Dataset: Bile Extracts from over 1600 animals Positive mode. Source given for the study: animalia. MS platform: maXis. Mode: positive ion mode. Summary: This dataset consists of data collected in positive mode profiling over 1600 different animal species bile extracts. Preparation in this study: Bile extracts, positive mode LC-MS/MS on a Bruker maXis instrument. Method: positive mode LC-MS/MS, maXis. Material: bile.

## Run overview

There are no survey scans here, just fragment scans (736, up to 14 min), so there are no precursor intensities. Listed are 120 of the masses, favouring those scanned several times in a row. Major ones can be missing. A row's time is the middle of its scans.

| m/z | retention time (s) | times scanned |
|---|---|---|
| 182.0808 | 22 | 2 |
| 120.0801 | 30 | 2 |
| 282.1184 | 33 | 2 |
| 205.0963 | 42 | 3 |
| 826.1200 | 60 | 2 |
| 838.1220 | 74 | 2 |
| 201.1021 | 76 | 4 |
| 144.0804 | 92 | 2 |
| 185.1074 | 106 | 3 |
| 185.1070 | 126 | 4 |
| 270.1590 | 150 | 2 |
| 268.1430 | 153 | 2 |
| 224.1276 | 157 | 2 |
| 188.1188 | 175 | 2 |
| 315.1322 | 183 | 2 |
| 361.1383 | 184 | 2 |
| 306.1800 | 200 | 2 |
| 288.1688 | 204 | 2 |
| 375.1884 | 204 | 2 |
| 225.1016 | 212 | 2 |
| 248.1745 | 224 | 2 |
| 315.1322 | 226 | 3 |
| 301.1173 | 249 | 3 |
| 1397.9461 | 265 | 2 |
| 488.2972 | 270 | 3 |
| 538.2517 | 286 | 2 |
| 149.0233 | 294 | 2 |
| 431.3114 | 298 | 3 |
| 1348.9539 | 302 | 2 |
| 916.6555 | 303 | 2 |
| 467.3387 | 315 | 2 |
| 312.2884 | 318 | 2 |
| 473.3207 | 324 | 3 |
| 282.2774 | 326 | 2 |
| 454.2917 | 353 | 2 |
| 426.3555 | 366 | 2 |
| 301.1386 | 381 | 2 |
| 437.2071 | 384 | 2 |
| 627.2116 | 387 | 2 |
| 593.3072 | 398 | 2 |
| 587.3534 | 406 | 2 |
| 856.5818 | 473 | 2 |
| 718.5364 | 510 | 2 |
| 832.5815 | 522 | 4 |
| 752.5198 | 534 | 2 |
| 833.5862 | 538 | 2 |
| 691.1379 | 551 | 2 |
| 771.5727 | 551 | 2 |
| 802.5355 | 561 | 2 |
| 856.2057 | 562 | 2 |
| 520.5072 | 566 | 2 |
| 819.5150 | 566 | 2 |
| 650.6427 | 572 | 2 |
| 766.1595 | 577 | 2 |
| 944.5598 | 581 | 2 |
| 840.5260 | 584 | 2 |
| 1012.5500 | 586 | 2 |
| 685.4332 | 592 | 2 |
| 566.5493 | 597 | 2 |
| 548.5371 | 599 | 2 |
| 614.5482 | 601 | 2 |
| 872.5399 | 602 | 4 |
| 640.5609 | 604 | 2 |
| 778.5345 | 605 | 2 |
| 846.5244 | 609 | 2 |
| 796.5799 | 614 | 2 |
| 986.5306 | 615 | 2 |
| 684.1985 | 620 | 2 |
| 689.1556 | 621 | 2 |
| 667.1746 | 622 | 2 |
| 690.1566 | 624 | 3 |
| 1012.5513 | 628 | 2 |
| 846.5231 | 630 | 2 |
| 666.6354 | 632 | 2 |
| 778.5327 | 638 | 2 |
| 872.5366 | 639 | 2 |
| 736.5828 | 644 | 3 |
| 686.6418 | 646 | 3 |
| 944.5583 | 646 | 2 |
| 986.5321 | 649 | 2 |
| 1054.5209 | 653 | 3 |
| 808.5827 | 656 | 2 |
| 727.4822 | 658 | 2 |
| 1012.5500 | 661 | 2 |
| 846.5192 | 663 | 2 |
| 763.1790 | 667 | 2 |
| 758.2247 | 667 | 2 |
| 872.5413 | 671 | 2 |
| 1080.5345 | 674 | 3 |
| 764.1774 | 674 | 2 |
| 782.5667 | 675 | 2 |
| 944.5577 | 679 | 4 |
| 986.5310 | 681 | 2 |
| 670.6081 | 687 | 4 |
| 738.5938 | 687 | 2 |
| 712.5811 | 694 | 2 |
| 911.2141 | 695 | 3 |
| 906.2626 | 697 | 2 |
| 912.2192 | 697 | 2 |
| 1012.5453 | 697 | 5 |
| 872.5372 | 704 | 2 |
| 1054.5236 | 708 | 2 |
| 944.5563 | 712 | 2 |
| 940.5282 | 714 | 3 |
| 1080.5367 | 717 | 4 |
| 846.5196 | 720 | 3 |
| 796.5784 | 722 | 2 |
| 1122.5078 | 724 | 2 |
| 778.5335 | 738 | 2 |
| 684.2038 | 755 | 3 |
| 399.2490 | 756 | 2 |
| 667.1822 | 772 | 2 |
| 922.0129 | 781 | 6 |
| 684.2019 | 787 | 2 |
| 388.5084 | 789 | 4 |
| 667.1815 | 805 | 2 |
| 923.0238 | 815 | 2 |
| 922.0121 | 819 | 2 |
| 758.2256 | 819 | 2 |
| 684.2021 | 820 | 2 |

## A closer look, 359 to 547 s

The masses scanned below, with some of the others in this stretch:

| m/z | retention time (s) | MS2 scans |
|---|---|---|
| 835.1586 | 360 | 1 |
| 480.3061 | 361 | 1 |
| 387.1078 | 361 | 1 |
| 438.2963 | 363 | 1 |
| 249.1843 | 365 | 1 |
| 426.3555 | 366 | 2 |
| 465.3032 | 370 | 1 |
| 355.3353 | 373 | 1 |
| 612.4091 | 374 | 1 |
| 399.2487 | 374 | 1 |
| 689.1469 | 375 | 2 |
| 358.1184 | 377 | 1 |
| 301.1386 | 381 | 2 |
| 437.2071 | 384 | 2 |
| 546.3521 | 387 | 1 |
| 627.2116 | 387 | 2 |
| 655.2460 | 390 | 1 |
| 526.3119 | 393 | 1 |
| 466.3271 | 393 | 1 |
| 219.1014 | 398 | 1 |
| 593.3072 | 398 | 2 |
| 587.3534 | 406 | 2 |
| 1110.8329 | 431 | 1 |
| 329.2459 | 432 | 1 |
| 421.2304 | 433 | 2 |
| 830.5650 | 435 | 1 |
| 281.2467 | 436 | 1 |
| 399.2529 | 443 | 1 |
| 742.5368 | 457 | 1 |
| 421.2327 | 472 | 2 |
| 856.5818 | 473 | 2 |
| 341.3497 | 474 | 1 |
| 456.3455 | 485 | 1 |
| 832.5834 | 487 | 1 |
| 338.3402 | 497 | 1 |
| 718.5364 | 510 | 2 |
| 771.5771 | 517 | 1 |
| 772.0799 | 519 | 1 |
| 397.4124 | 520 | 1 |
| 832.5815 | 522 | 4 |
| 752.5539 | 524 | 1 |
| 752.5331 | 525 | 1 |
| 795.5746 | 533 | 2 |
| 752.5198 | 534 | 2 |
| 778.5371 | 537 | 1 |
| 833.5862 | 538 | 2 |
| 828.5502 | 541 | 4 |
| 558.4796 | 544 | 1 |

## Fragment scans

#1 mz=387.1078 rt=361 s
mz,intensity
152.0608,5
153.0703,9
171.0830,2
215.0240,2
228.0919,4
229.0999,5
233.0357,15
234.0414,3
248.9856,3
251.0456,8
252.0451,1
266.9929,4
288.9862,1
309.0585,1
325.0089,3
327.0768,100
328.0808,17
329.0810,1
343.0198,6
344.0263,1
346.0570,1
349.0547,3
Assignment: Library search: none. Candidate ion formulas, none certain: C21H15N4O4+ 0.08.

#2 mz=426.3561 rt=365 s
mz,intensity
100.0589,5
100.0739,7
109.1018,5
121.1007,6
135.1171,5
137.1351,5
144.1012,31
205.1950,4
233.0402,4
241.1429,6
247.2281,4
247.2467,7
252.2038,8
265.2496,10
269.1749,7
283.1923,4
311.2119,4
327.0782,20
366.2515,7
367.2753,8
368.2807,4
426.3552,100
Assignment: Ion formula probably C25H48NO4+. (p = 0.52).
Fragment ions: m/z 109.1018 C8H13+; m/z 121.1007 C9H13+; m/z 135.1171 C10H15+; m/z 144.1012 C7H14NO2+; m/z 205.1950 C15H25+; m/z 241.1429 C13H21O4+ (loss of C12H27N); m/z 265.2496 C18H33O+ (loss of C7H15NO3); m/z 269.1749 C15H25O4+ (loss of C10H23N); m/z 368.2807 C21H38NO4+ (loss of C4H10); m/z 426.3552 C25H48NO4+ precursor

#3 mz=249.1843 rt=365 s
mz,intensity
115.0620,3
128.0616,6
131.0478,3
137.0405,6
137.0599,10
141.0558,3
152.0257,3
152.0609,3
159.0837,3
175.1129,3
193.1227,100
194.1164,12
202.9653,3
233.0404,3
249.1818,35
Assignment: Likely 3',5'-Bis(tert-butyl)-4'-hydroxyacetophenone, CC(=O)c1cc(C(C)(C)C)c(O)c(C(C)(C)C)c1 (C16H24O2, [M+H]+). A better scan would help confirm this. (p = 0.80).
Fragment ions: m/z 137.0599 C8H9O2+ (loss of C8H16); m/z 193.1227 C12H17O2+ (*c1cc(C(C)=O)cc(C(C)(C)C)c1O); m/z 249.1818 C16H25O2+ precursor
Possible structures for C16H24O2 [M+H]+ (probability): 3',5'-Bis(tert-butyl)-4'-hydroxyacetophenone, CC(=O)c1cc(C(C)(C)C)c(O)c(C(C)(C)C)c1: 80%; 1-(3,5-dibutyl-4-hydroxyphenyl)ethanone, CCCCc1cc(C(C)=O)cc(CCCC)c1O: 3%; none of these: 17%

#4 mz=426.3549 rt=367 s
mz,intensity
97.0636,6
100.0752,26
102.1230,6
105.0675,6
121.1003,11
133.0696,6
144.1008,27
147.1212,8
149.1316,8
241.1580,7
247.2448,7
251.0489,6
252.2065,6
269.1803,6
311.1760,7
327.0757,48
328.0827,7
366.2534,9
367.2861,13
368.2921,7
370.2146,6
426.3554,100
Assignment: Ion formula probably C25H48NO4+. A better scan would help confirm this.

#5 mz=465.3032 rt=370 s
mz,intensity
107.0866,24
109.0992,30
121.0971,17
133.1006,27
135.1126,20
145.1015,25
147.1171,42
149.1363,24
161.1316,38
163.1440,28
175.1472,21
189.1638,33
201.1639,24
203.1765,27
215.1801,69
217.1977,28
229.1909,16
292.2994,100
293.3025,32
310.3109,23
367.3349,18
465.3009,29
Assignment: Ion formula probably C27H45O4S+. (p = 0.80). Likely class: Steroids and steroid derivatives.
Fragment ions: m/z 107.0866 C8H11+; m/z 133.1006 C10H13+; m/z 145.1015 C11H13+; m/z 147.1171 C11H15+; m/z 161.1316 C12H17+; m/z 175.1472 C13H19+; m/z 189.1638 C14H21+; m/z 201.1639 C15H21+; m/z 215.1801 C16H23+; m/z 217.1977 C13H29S+; m/z 367.3349 C27H43+ (loss of H2O4S); m/z 465.3009 C27H45O4S+ precursor

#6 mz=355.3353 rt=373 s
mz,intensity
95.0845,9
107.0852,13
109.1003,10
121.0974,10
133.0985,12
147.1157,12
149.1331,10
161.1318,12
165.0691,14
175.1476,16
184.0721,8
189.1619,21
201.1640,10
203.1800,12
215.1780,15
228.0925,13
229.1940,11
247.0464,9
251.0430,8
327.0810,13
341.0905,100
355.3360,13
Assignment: Ion formula probably C26H43+.

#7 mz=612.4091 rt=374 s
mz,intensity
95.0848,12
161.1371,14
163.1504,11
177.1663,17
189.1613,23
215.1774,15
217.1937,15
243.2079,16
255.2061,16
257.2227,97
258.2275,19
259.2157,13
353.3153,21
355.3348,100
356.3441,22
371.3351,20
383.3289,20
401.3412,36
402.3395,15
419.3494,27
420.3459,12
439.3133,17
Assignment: Ion formula probably C33H58NO9+. (p = 0.73).
Fragment ions: m/z 95.0848 C7H11+; m/z 215.1774 C16H23+; m/z 217.1937 C16H25+; m/z 243.2079 C18H27+; m/z 355.3348 C26H43+; m/z 383.3289 C27H43O+; m/z 401.3412 C27H45O2+; m/z 419.3494 C27H47O3+ (loss of C6H11NO6); m/z 420.3459 C26H46NO3+ (loss of C7H12O6)

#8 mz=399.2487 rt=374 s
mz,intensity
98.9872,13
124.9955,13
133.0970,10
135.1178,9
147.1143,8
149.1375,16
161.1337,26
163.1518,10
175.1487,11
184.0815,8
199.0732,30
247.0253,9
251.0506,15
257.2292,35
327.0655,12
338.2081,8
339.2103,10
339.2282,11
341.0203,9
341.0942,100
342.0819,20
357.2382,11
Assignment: The ion is C18H40O7P+. A better scan would help confirm this. Much of the strong signal is not assigned to this ion.

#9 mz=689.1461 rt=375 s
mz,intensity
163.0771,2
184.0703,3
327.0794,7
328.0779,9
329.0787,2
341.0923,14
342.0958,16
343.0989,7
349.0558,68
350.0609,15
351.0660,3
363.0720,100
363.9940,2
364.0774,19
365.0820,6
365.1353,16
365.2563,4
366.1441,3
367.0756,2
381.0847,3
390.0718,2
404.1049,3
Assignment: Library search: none. Candidate ion formulas, none certain: C35H29O15+ 0.28; C33H30NaO15+ 0.10.

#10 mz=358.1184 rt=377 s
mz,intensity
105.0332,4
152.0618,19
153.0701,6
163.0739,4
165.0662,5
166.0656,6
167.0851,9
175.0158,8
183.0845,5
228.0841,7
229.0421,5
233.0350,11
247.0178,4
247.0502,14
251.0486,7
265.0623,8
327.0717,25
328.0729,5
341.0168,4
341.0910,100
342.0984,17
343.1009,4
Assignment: Ion formula probably C19H21NO4P+. This ion alone may not settle the call. (p = 0.64).
Fragment ions: m/z 153.0701 C12H9+; m/z 165.0662 C6H14O3P+ (loss of C13H7NO); m/z 166.0656 C12H8N+ (loss of C7H13O4P); m/z 167.0851 C13H11+ (loss of C6H10NO4P); m/z 233.0350 C12H10O3P+ (loss of C7H11NO); m/z 247.0502 C13H12O3P+ (loss of C6H9NO); m/z 265.0623 C13H14O4P+ (loss of C6H7N); m/z 341.0910 C19H18O4P+ (loss of NH3)

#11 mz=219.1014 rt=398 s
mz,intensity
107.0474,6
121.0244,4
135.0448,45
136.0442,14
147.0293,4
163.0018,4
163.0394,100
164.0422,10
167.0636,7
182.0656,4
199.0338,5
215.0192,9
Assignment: The ion is C13H15O3+. (p = 0.96).
Fragment ions: m/z 107.0474 C7H7O+ (loss of C6H8O2); m/z 135.0448 C8H7O2+ (loss of C5H8O); m/z 163.0394 C9H7O3+ (loss of C4H8)

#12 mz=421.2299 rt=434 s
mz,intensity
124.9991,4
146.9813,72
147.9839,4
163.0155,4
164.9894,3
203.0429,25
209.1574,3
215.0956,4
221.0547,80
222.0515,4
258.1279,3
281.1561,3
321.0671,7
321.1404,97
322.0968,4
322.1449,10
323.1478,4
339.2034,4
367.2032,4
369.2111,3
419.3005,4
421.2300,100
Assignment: C18H39NaO7P+; most likely C18H39O7P as [M+Na]+. No structure assigned. (p = 0.97). Likely class: Organic phosphoric acids and derivatives.
Fragment ions: m/z 146.9813 C2H5NaO4P+; m/z 203.0429 C6H13NaO4P+; m/z 321.1404 C12H27NaO6P+ (loss of C6H12O); m/z 421.2300 C18H39NaO7P+ precursor
Possible structures for C18H39O7P [M+Na]+ (probability): Tri(butoxyethyl)phosphate, CCCCOCCOP(=O)(OCCOCCCC)OCCOCCCC: 17%; none of these: 83%

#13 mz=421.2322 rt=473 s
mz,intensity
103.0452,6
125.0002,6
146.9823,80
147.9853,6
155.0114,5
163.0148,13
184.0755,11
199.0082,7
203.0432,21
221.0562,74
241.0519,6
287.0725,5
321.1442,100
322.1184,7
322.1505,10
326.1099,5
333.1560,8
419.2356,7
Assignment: Formula C18H39O7P, ion [M+Na]+. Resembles Tri(butoxyethyl)phosphate (CCCCOCCOP(=O)(OCCOCCCC)OCCOCCCC) but not peak for peak; possibly an isomer. (Organic phosphoric acids and derivatives).
Fragment ions: m/z 203.0432 C6H13NaO4P+; m/z 321.1442 C12H27NaO6P+ (loss of C6H12O)

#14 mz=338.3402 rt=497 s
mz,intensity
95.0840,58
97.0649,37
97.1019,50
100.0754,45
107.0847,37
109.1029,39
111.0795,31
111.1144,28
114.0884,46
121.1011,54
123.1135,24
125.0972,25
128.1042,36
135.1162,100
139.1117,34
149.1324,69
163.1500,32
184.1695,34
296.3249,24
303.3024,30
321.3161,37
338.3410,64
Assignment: C22H44NO+; most likely C22H43NO as [M+H]+. No structure assigned. (p = 0.91). Likely class: Fatty Acyls.
Fragment ions: m/z 95.0840 C7H11+; m/z 97.0649 C6H9O+; m/z 97.1019 C7H13+; m/z 100.0754 C5H10NO+; m/z 107.0847 C8H11+; m/z 111.0795 C7H11O+; m/z 121.1011 C9H13+; m/z 135.1162 C10H15+; m/z 139.1117 C9H15O+ (loss of C13H29N); m/z 149.1324 C11H17+; m/z 184.1695 C11H22NO+ (loss of C11H22); m/z 303.3024 C22H39+ (loss of H2O + NH3); m/z 321.3161 C22H41O+ (loss of NH3); m/z 338.3410 C22H44NO+ precursor

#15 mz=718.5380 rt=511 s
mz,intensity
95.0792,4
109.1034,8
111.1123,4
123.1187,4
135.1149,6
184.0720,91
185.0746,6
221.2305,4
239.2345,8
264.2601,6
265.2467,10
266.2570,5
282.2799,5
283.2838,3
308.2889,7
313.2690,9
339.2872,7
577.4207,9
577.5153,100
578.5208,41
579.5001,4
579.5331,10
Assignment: The ion is C39H77NO8P+. (p = 1.00). Likely class: Glycerophospholipids.
Fragment ions: m/z 184.0720 C5H15NO4P+; m/z 239.2345 C16H31O+; m/z 282.2799 C18H36NO+; m/z 339.2872 C21H39O3+; m/z 577.4207 C31H62O7P+ (loss of C8H15NO); m/z 577.5153 C37H69O4+ (loss of C2H8NO4P); m/z 579.5331 C37H71O4+ (loss of C2H6NO4P)

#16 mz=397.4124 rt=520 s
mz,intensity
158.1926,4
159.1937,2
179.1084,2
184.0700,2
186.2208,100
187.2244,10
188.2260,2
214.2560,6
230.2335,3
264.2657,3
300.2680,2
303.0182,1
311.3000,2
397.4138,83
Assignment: C25H53N2O+; most likely C25H52N2O as [M+H]+. No structure assigned. A better scan would help confirm this. (p = 0.78).
Fragment ions: m/z 186.2208 C12H28N+; m/z 397.4138 C25H53N2O+ precursor
Possible structures for C25H52N2O [M+H]+ (probability): 1,3-didodecylurea, CCCCCCCCCCCCNC(=O)NCCCCCCCCCCCC: 33%; none of these: 67%

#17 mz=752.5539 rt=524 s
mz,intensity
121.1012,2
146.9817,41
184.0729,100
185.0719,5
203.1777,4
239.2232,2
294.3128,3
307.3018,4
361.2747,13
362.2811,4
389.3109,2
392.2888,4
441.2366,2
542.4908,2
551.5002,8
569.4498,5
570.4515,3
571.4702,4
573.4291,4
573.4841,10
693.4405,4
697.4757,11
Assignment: The ion is C43H79NO7P+. (p = 0.93). Likely class: Glycerophospholipids.
Fragment ions: m/z 184.0729 C5H15NO4P+; m/z 203.1777 C15H23+; m/z 361.2747 C23H37O3+; m/z 551.5002 C35H67O4+; m/z 571.4702 C37H63O4+ (loss of C6H16NO3P); m/z 573.4841 C37H65O4+ (loss of C6H14NO3P)

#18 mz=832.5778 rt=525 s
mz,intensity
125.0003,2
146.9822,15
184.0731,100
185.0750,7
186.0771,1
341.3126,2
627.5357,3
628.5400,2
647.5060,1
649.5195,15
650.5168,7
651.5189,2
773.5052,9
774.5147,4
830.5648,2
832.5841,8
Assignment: Ion formula probably C46H84NNaO8P+. (p = 0.61). Likely class: Glycerophospholipids.
Fragment ions: m/z 146.9822 C2H5NaO4P+; m/z 773.5052 C43H75NaO8P+ (loss of C3H9N); m/z 832.5841 C46H84NNaO8P+ precursor

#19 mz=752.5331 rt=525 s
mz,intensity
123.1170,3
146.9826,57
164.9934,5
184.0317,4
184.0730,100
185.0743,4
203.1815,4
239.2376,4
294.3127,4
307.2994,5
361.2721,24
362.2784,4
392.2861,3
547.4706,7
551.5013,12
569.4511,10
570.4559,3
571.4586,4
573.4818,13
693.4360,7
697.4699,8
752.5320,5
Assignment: Ion formula probably C41H80KNO6P+. This ion alone may not settle the call. (p = 0.78).
Fragment ions: m/z 239.2376 C16H31O+; m/z 307.2994 C21H39O+; m/z 361.2721 C23H37O3+; m/z 752.5320 C41H80KNO6P+ precursor

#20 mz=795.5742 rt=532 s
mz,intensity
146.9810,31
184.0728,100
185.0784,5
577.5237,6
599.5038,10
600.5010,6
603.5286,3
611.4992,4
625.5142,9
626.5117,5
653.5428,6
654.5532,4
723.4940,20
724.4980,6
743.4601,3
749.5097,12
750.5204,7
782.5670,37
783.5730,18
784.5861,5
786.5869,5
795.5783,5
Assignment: Ion formula probably C45H81NO8P+.

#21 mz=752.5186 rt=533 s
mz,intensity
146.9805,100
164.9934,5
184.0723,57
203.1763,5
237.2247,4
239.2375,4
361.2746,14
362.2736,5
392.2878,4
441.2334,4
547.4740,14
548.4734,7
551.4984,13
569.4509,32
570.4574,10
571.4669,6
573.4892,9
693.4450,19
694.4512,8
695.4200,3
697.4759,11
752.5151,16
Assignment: Ion formula probably C42H75NO8P+. (p = 0.50).
Fragment ions: m/z 164.9934 C4H6O5P+; m/z 184.0723 C5H15NO4P+; m/z 361.2746 C23H37O3+; m/z 693.4450 C39H66O8P+ (loss of C3H9N); m/z 697.4759 C39H70O8P+ (loss of C3H5N); m/z 752.5151 C42H75NO8P+ precursor

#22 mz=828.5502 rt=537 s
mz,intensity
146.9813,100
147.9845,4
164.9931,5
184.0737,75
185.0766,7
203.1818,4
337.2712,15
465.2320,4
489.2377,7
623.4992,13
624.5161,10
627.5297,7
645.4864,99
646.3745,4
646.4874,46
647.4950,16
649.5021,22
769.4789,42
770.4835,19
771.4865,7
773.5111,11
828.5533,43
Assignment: The ion is C46H80NNaO8P+. (p = 0.98). Likely class: Glycerophospholipids.
Fragment ions: m/z 146.9813 C2H5NaO4P+; m/z 769.4789 C43H71NaO8P+ (loss of C3H9N); m/z 828.5533 C46H80NNaO8P+ precursor

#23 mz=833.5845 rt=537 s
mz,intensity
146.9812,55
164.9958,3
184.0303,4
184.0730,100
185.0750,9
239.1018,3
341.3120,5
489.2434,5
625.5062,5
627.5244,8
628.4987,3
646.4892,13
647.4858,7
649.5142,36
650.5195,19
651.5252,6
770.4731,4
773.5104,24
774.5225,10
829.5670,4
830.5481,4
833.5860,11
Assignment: A weak lead: PC 40:7, C48H82NO8P, [M+H]+. What was isolated is the M+1 isotope of that ion. (p = 0.66)

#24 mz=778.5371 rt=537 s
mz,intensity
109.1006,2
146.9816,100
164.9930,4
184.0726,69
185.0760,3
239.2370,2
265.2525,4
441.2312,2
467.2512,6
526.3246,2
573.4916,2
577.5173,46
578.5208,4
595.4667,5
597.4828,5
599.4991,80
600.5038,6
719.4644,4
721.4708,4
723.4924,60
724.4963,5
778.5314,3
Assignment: The ion is C44H77NO8P+. (p = 0.93). Likely class: Glycerophospholipids. A better scan would help confirm this.
Fragment ions: m/z 164.9930 C4H6O5P+; m/z 184.0726 C5H15NO4P+; m/z 467.2512 C25H40O6P+; m/z 577.5173 C37H69O4+; m/z 599.4991 C39H67O4+ (loss of C5H10NO4P); m/z 723.4924 C41H72O8P+ (loss of C3H5N); m/z 778.5314 C44H77NO8P+ precursor

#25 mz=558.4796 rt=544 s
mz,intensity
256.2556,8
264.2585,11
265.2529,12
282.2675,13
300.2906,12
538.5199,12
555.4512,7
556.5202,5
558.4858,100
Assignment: Ion formula probably C34H65NNaO3+. This ion alone may not settle the call.

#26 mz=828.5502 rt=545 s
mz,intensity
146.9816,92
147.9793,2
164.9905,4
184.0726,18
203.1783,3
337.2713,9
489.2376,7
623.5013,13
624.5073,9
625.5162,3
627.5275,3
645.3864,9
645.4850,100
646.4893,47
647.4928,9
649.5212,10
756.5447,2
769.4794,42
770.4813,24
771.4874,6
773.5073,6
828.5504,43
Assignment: The ion is C46H80NNaO8P+. (p = 0.98).
Fragment ions: m/z 146.9816 C2H5NaO4P+; m/z 649.5212 C43H69O4+; m/z 769.4794 C43H71NaO8P+ (loss of C3H9N); m/z 828.5504 C46H80NNaO8P+ precursor

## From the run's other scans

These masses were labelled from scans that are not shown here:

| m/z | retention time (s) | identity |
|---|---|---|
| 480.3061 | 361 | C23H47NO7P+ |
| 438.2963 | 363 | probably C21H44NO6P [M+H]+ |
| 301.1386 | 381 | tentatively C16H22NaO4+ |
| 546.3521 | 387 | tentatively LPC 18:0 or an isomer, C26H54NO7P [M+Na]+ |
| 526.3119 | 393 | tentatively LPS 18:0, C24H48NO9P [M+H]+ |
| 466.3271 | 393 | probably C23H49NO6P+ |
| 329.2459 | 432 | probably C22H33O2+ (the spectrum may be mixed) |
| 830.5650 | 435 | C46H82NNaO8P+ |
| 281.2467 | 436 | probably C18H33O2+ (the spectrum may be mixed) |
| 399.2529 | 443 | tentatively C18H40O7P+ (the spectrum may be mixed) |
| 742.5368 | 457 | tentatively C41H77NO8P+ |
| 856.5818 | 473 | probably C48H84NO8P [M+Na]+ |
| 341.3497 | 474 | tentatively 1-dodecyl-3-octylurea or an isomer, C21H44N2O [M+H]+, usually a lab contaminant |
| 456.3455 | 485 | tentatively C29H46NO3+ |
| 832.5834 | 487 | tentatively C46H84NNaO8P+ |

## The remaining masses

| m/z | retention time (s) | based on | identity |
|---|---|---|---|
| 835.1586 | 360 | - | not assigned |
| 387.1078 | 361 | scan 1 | not assigned |
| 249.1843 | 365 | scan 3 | likely 3',5'-Bis(tert-butyl)-4'-hydroxyacetophenone, C16H24O2 [M+H]+, usually a lab contaminant |
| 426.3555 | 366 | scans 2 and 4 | tentatively C25H48NO4+ |
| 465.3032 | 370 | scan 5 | tentatively C27H45O4S+ |
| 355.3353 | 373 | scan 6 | tentatively C26H43+ |
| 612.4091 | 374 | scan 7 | tentatively C33H58NO9+ |
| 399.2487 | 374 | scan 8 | probably C18H40O7P+ (the spectrum may be mixed) |
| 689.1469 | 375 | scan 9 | not assigned |
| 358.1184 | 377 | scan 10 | tentatively C19H21NO4P+ |
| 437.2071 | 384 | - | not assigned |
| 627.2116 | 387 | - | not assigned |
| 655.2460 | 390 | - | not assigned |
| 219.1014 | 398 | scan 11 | C13H15O3+ |
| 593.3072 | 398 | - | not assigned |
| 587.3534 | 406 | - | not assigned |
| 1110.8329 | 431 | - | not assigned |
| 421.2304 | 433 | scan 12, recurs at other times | probably C18H39O7P [M+Na]+ (perhaps background, or a peak's tail) |
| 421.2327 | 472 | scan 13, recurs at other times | tentatively Tri(butoxyethyl)phosphate or an isomer, C18H39O7P [M+Na]+, usually a lab contaminant (perhaps background, or a peak's tail) |
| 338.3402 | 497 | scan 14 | probably C22H43NO [M+H]+ |
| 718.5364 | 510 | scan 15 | C39H77NO8P+ |
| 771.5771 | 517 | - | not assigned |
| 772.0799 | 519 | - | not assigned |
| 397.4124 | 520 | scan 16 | probably C25H52N2O [M+H]+ |
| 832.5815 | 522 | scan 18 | tentatively C46H84NNaO8P+ |
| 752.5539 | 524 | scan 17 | C43H79NO7P+ |
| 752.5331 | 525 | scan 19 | tentatively C41H80KNO6P+ |
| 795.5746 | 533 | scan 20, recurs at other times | perhaps an isotope peak of C45H81NO8P+ (perhaps background, or a peak's tail) |
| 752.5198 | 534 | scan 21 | tentatively C42H75NO8P+ |
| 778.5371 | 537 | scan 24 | probably C44H77NO8P+ |
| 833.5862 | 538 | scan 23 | perhaps an isotope peak of C48H83NO8P+ |
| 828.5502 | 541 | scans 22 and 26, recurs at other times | C46H80NNaO8P+ (perhaps background, or a peak's tail) |
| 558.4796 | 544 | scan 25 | tentatively C34H65NNaO3+ |